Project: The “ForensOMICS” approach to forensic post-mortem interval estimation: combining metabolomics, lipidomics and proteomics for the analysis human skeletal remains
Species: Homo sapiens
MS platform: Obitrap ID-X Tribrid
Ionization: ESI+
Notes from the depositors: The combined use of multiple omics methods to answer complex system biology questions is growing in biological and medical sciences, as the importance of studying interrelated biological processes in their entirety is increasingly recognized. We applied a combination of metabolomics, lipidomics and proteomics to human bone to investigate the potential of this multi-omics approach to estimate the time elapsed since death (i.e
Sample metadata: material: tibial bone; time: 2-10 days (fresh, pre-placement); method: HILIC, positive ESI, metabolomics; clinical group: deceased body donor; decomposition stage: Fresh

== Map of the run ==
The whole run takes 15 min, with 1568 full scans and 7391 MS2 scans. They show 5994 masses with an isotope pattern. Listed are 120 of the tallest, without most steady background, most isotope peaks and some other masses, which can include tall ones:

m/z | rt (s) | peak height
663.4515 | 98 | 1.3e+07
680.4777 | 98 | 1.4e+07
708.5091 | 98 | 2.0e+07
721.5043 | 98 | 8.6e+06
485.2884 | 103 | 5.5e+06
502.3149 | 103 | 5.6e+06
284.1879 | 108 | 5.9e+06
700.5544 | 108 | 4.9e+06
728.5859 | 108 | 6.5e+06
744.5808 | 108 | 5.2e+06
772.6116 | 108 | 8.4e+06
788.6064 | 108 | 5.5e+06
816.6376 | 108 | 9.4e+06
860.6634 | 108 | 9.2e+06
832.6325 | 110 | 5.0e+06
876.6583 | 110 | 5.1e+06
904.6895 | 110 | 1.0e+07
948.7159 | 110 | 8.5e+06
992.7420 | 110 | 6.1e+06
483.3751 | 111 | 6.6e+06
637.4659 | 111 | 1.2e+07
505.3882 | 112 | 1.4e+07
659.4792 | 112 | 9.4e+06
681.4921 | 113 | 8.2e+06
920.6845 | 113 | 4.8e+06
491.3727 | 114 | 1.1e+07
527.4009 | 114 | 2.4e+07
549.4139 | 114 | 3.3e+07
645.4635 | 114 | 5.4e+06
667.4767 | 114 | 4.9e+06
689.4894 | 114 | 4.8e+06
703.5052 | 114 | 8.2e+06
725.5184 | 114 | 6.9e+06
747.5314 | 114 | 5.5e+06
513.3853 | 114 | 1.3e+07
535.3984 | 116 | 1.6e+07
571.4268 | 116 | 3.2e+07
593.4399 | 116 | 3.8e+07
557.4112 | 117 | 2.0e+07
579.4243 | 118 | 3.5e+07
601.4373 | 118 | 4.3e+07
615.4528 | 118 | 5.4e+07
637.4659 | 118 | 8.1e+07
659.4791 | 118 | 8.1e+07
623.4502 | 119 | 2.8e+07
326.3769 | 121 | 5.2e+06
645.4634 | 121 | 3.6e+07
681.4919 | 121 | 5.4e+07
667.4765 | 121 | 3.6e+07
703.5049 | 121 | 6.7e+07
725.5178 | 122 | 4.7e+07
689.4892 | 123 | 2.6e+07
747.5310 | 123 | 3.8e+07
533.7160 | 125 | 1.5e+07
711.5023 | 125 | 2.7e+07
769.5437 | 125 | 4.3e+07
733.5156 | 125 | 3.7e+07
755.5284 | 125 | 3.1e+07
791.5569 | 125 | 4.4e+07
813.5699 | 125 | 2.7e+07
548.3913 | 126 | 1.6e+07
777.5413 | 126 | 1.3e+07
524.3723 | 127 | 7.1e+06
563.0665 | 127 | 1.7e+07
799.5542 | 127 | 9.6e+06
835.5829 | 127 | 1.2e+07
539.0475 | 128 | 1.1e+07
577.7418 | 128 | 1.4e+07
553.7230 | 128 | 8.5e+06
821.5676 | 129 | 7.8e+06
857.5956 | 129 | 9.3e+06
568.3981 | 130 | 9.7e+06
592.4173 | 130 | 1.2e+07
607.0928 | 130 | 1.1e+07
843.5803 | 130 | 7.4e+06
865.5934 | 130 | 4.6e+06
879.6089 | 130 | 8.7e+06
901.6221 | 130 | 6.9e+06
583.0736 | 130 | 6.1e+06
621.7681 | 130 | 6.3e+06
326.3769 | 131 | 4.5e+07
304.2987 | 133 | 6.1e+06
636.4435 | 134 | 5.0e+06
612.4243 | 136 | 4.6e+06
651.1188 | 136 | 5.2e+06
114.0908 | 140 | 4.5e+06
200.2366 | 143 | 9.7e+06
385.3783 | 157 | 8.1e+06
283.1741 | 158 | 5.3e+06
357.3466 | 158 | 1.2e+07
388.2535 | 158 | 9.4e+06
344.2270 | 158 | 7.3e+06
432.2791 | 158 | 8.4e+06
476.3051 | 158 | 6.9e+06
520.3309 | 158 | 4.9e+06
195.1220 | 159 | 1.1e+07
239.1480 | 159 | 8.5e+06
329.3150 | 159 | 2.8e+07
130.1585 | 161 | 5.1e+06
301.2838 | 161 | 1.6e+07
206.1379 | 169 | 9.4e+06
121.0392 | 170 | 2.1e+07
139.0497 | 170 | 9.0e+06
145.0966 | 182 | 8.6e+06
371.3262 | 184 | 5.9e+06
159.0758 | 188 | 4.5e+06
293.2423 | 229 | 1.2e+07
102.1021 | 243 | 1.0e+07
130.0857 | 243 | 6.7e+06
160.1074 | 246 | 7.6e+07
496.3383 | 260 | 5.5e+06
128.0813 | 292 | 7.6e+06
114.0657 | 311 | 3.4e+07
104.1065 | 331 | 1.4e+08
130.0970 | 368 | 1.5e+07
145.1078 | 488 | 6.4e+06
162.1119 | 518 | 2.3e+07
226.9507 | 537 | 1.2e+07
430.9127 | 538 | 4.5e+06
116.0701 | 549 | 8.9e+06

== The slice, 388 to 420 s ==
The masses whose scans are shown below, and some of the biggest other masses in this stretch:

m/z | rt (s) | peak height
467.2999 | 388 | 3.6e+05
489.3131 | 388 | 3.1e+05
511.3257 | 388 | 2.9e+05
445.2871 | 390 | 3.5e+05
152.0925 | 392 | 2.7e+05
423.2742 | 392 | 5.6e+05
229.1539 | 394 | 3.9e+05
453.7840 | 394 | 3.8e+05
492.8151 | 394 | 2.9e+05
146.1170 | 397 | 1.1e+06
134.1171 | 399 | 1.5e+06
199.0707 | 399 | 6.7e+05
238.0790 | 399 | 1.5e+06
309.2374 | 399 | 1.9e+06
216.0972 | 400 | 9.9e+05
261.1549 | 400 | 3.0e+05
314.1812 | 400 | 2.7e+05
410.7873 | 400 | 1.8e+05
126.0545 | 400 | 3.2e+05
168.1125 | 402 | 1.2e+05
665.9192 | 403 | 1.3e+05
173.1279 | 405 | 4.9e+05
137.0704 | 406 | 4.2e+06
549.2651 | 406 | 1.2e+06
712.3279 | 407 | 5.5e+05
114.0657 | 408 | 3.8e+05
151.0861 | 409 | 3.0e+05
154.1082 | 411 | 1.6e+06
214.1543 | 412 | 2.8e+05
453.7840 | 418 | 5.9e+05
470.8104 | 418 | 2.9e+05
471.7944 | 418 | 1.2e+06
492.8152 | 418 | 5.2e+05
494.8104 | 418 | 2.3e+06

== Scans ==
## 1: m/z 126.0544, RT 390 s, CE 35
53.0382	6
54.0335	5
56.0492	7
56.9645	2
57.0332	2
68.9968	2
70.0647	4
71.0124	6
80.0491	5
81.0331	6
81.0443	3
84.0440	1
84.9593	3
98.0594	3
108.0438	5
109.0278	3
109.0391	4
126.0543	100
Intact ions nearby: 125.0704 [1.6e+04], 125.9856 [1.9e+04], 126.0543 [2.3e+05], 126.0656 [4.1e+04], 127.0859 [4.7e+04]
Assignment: C6H8NO2+; most likely C6H7NO2 as [M+H]+. No structure assigned. (p = 0.96).
Possible structures for C6H7NO2 [M+H]+ (probability): 2-methyl-4H-1,4-oxazepin-5-one, CC1=CNC(=O)C=CO1: 0.06; Cc1occc(=O)c1N (in silico): 0.04; Cc1c(N)occc1=O (in silico): 0.03; none of these: 0.87
Annotated peaks: m/z 53.0382 C4H5+; m/z 54.0335 C3H4N+; m/z 56.0492 C3H6N+; m/z 57.0332 C3H5O+; m/z 68.9968 C3HO2+; m/z 70.0647 C4H8N+; m/z 71.0124 C3H3O2+; m/z 80.0491 C5H6N+; m/z 81.0331 C5H5O+; m/z 84.0440 C4H6NO+; m/z 98.0594 C5H8NO+; m/z 108.0438 C6H6NO+; m/z 109.0278 C6H5O2+; m/z 126.0543 C6H8NO2+ (precursor)

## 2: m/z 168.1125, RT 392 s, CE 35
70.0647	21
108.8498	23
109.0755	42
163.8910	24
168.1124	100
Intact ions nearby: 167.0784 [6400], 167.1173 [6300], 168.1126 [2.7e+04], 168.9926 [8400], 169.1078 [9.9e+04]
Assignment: C8H14N3O+; most likely C8H13N3O as [M+H]+. No structure assigned. (p = 0.89).
Possible structures for C8H13N3O [M+H]+ (probability): CC(=O)NN=C1C=CN(C)CC1 (in silico): 0.07; 5-methyl-3-piperidin-4-yl-1,2,4-oxadiazole, Cc1nc(C2CCNCC2)no1: 0.03; none of these: 0.90
Annotated peaks: m/z 70.0647 C4H8N+; m/z 109.0755 C6H9N2+; m/z 168.1124 C8H14N3O+ (precursor)

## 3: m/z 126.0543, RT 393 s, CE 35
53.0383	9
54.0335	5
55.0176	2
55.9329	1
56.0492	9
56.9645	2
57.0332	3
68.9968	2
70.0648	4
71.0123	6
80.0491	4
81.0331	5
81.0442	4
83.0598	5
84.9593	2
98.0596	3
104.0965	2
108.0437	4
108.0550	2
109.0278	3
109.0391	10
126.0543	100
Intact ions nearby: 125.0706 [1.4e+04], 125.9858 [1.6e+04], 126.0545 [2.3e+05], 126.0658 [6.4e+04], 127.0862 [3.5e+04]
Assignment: C6H8NO2+; most likely C6H7NO2 as [M+H]+. No structure assigned. (p = 0.95).
Possible structures for C6H7NO2 [M+H]+ (probability): 2-methyl-4H-1,4-oxazepin-5-one, CC1=CNC(=O)C=CO1: 0.06; Cc1occc(=O)c1N (in silico): 0.04; Cc1c(N)occc1=O (in silico): 0.03; none of these: 0.87
Annotated peaks: m/z 53.0383 C4H5+; m/z 54.0335 C3H4N+; m/z 55.0176 C3H3O+; m/z 56.0492 C3H6N+; m/z 57.0332 C3H5O+; m/z 68.9968 C3HO2+; m/z 70.0648 C4H8N+; m/z 71.0123 C3H3O2+; m/z 80.0491 C5H6N+; m/z 81.0331 C5H5O+; m/z 98.0596 C5H8NO+; m/z 108.0437 C6H6NO+; m/z 109.0278 C6H5O2+; m/z 126.0543 C6H8NO2+ (precursor)

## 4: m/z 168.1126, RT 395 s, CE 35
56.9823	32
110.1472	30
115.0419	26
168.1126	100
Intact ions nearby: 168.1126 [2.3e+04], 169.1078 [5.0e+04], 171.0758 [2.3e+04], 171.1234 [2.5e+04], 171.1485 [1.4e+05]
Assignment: Composition C8H14N3O+; not identified further. This scan alone may not settle the call.

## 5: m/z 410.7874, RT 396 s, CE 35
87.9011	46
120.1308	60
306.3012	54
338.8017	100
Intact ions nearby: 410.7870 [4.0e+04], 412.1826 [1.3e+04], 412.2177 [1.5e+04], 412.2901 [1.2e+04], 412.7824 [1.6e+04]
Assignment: Reads as inorganic or metal-containing ion. This scan alone may not settle the call. (p = 0.78)

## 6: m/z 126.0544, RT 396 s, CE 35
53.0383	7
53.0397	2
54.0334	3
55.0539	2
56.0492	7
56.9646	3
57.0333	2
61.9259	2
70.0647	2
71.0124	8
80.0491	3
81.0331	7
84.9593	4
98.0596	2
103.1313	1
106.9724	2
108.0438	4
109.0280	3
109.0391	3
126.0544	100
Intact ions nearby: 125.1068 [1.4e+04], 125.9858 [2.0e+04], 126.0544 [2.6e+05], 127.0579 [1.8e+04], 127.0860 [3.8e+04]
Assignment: Composition C6H8NO2+; not identified further. May be an in-source fragment. (p = 1.00).
Annotated peaks: m/z 53.0383 C4H5+; m/z 54.0334 C3H4N+; m/z 55.0539 C4H7+; m/z 56.0492 C3H6N+; m/z 57.0333 C3H5O+; m/z 70.0647 C4H8N+; m/z 71.0124 C3H3O2+; m/z 80.0491 C5H6N+; m/z 81.0331 C5H5O+; m/z 98.0596 C5H8NO+; m/z 108.0438 C6H6NO+; m/z 109.0280 C6H5O2+; m/z 126.0544 C6H8NO2+ (precursor)

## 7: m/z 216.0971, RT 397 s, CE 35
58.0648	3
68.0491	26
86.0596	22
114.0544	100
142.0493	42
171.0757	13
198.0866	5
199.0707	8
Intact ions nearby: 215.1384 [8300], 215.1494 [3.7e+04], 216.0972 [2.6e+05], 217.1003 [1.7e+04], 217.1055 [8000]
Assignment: C8H14N3O4+; most likely C8H13N3O4 as [M+H]+. No structure assigned. (p = 0.99).
Possible structures for C8H13N3O4 [M+H]+ (probability): NC(=O)CNC(=O)C1CC(O)CN1C=O (in silico): 0.12; NC(=O)CNC(=O)CN1CC(O)CC1=O: 0.04; none of these: 0.84
Annotated peaks: m/z 68.0491 C4H6N+; m/z 86.0596 C4H8NO+; m/z 114.0544 C5H8NO2+; m/z 142.0493 C6H8NO3+; m/z 171.0757 C7H11N2O3+; m/z 198.0866 C8H12N3O3+; m/z 199.0707 C8H11N2O4+

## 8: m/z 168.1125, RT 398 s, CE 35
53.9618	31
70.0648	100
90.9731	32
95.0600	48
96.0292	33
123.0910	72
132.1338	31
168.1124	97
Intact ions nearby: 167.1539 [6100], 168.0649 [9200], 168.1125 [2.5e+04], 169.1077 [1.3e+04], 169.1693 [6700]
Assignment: Composition C8H14N3O+; not identified further. (p = 0.94).
Annotated peaks: m/z 70.0648 C4H8N+; m/z 95.0600 C5H7N2+; m/z 123.0910 C7H11N2+; m/z 168.1124 C8H14N3O+ (precursor)

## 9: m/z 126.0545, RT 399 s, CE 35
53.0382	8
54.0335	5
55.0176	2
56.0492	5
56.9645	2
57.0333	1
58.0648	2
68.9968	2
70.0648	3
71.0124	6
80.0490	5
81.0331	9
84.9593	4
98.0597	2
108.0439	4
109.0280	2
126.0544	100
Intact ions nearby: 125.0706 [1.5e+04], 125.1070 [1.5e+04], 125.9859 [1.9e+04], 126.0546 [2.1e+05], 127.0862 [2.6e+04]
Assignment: Composition C6H8NO2+; not identified further. May be an in-source fragment. (p = 1.00).
Annotated peaks: m/z 53.0382 C4H5+; m/z 54.0335 C3H4N+; m/z 55.0176 C3H3O+; m/z 56.0492 C3H6N+; m/z 57.0333 C3H5O+; m/z 68.9968 C3HO2+; m/z 70.0648 C4H8N+; m/z 71.0124 C3H3O2+; m/z 80.0490 C5H6N+; m/z 81.0331 C5H5O+; m/z 98.0597 C5H8NO+; m/z 108.0439 C6H6NO+; m/z 109.0280 C6H5O2+; m/z 126.0544 C6H8NO2+ (precursor)

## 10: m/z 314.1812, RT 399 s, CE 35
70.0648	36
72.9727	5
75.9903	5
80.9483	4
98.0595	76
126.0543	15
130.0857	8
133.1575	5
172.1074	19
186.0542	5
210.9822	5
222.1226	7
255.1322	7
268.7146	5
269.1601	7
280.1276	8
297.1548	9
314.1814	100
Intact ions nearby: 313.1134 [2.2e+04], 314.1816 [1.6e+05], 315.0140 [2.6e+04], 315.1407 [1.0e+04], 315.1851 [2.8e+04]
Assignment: C13H24N5O4+; most likely C13H23N5O4 as [M+H]+. No structure assigned. (p = 0.97).
Possible structures for C13H23N5O4 [M+H]+ (probability): COC(=O)C(CCCN=C(N)N)NC(=O)C1CCCN1C=O (in silico): 0.15; none of these: 0.85
Annotated peaks: m/z 70.0648 C4H8N+; m/z 98.0595 C5H8NO+; m/z 126.0543 C6H8NO2+; m/z 130.0857 C6H12NO2+; m/z 172.1074 C7H14N3O2+; m/z 222.1226 C11H16N3O2+; m/z 255.1322 C12H19N2O4+; m/z 269.1601 C12H21N4O3+; m/z 297.1548 C13H21N4O4+; m/z 314.1814 C13H24N5O4+ (precursor)

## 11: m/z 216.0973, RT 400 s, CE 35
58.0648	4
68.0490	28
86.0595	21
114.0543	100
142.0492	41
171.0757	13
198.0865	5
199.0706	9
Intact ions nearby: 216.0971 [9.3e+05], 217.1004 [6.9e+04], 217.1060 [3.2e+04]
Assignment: C8H14N3O4+; most likely C8H13N3O4 as [M+H]+. No structure assigned. (p = 0.99). Likely class: Carboxylic acids and derivatives.
Possible structures for C8H13N3O4 [M+H]+ (probability): NC(=O)CNC(=O)C1CC(O)CN1C=O (in silico): 0.12; NC(=O)CNC(=O)CN1CC(O)CC1=O: 0.04; none of these: 0.84
Annotated peaks: m/z 68.0490 C4H6N+; m/z 86.0595 C4H8NO+; m/z 114.0543 C5H8NO2+; m/z 142.0492 C6H8NO3+; m/z 171.0757 C7H11N2O3+; m/z 198.0865 C8H12N3O3+; m/z 199.0706 C8H11N2O4+

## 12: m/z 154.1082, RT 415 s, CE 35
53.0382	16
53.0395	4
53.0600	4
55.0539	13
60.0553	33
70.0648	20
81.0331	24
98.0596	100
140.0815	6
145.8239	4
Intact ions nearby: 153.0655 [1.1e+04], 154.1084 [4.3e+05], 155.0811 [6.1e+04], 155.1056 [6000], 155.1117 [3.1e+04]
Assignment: Composition C6H12N5+; not identified further. This scan alone may not settle the call.

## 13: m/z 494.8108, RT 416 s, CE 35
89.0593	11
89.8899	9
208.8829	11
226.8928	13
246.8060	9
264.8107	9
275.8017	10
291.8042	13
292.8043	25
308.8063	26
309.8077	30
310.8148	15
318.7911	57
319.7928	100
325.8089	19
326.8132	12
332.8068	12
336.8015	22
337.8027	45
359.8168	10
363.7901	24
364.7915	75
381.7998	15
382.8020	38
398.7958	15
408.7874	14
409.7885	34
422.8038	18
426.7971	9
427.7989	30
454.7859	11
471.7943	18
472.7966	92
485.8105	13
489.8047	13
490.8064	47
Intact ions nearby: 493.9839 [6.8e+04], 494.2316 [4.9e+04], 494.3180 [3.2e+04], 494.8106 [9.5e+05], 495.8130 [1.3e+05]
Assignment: Reads as inorganic or metal-containing ion. (p = 0.80)

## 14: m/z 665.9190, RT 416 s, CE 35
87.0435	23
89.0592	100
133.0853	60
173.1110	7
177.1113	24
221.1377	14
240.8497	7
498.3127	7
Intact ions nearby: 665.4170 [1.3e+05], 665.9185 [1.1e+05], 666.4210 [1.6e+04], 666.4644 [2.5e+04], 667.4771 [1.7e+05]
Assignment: Formula: undetermined. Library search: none. The spectrum may be mixed.

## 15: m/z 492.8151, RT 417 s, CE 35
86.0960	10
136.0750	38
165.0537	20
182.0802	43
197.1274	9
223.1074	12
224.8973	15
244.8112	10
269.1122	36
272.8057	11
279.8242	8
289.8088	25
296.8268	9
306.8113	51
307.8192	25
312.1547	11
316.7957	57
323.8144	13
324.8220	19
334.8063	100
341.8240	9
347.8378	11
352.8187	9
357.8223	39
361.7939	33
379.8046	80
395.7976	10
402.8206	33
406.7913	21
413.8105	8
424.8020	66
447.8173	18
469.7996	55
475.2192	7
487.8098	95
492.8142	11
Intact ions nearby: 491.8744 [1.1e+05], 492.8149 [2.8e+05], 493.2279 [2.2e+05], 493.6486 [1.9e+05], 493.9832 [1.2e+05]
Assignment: Reads as inorganic or metal-containing ion. (p = 0.80)

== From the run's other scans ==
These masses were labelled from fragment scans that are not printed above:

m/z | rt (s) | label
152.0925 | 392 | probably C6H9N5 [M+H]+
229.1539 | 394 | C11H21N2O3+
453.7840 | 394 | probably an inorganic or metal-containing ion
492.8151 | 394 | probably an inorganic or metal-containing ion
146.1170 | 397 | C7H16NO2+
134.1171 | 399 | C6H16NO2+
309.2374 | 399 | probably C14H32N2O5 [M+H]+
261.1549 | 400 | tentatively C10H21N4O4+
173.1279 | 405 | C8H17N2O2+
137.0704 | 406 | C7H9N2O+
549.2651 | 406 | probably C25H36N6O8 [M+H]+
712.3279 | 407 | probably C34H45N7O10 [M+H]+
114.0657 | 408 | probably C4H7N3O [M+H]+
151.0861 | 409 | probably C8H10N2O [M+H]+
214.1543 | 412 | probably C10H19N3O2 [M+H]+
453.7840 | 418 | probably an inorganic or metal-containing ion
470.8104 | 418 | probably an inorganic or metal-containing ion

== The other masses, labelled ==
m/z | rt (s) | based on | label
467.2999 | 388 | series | probably an ethoxylated polymer, in a series 44.026 Da apart in neutral mass
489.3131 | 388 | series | probably an ethoxylated polymer, in a series 44.026 Da apart in neutral mass
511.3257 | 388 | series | probably an ethoxylated polymer, in a series 44.026 Da apart in neutral mass
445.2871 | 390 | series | probably an ethoxylated polymer, in a series 44.026 Da apart in neutral mass
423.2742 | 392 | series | probably an ethoxylated polymer, in a series 44.026 Da apart in neutral mass
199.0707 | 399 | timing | probably [M+H-NH3]+ of the molecule that gives 216.0972 (C8H13N3O4)
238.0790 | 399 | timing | probably [M+Na]+ of the molecule that gives 216.0972 (C8H13N3O4)
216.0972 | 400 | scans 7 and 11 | probably C8H13N3O4 [M+H]+
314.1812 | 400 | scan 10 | probably C13H23N5O4 [M+H]+
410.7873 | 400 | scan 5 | probably an inorganic or metal-containing ion
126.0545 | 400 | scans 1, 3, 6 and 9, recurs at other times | probably C6H7NO2 [M+H]+ (perhaps background, or a peak's tail)
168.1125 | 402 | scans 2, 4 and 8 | probably C8H13N3O [M+H]+
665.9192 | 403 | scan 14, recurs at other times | unknown (perhaps background, or a peak's tail)
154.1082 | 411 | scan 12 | probably C6H12N5+
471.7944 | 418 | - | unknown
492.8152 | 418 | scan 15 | probably an inorganic or metal-containing ion
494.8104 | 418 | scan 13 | probably an inorganic or metal-containing ion

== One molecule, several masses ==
- At 400 s, 3 masses probably come from one molecule, C8H13N3O4: 216.0972 [M+H]+, 238.0790 [M+Na]+ and 199.0707 [M+H-NH3]+.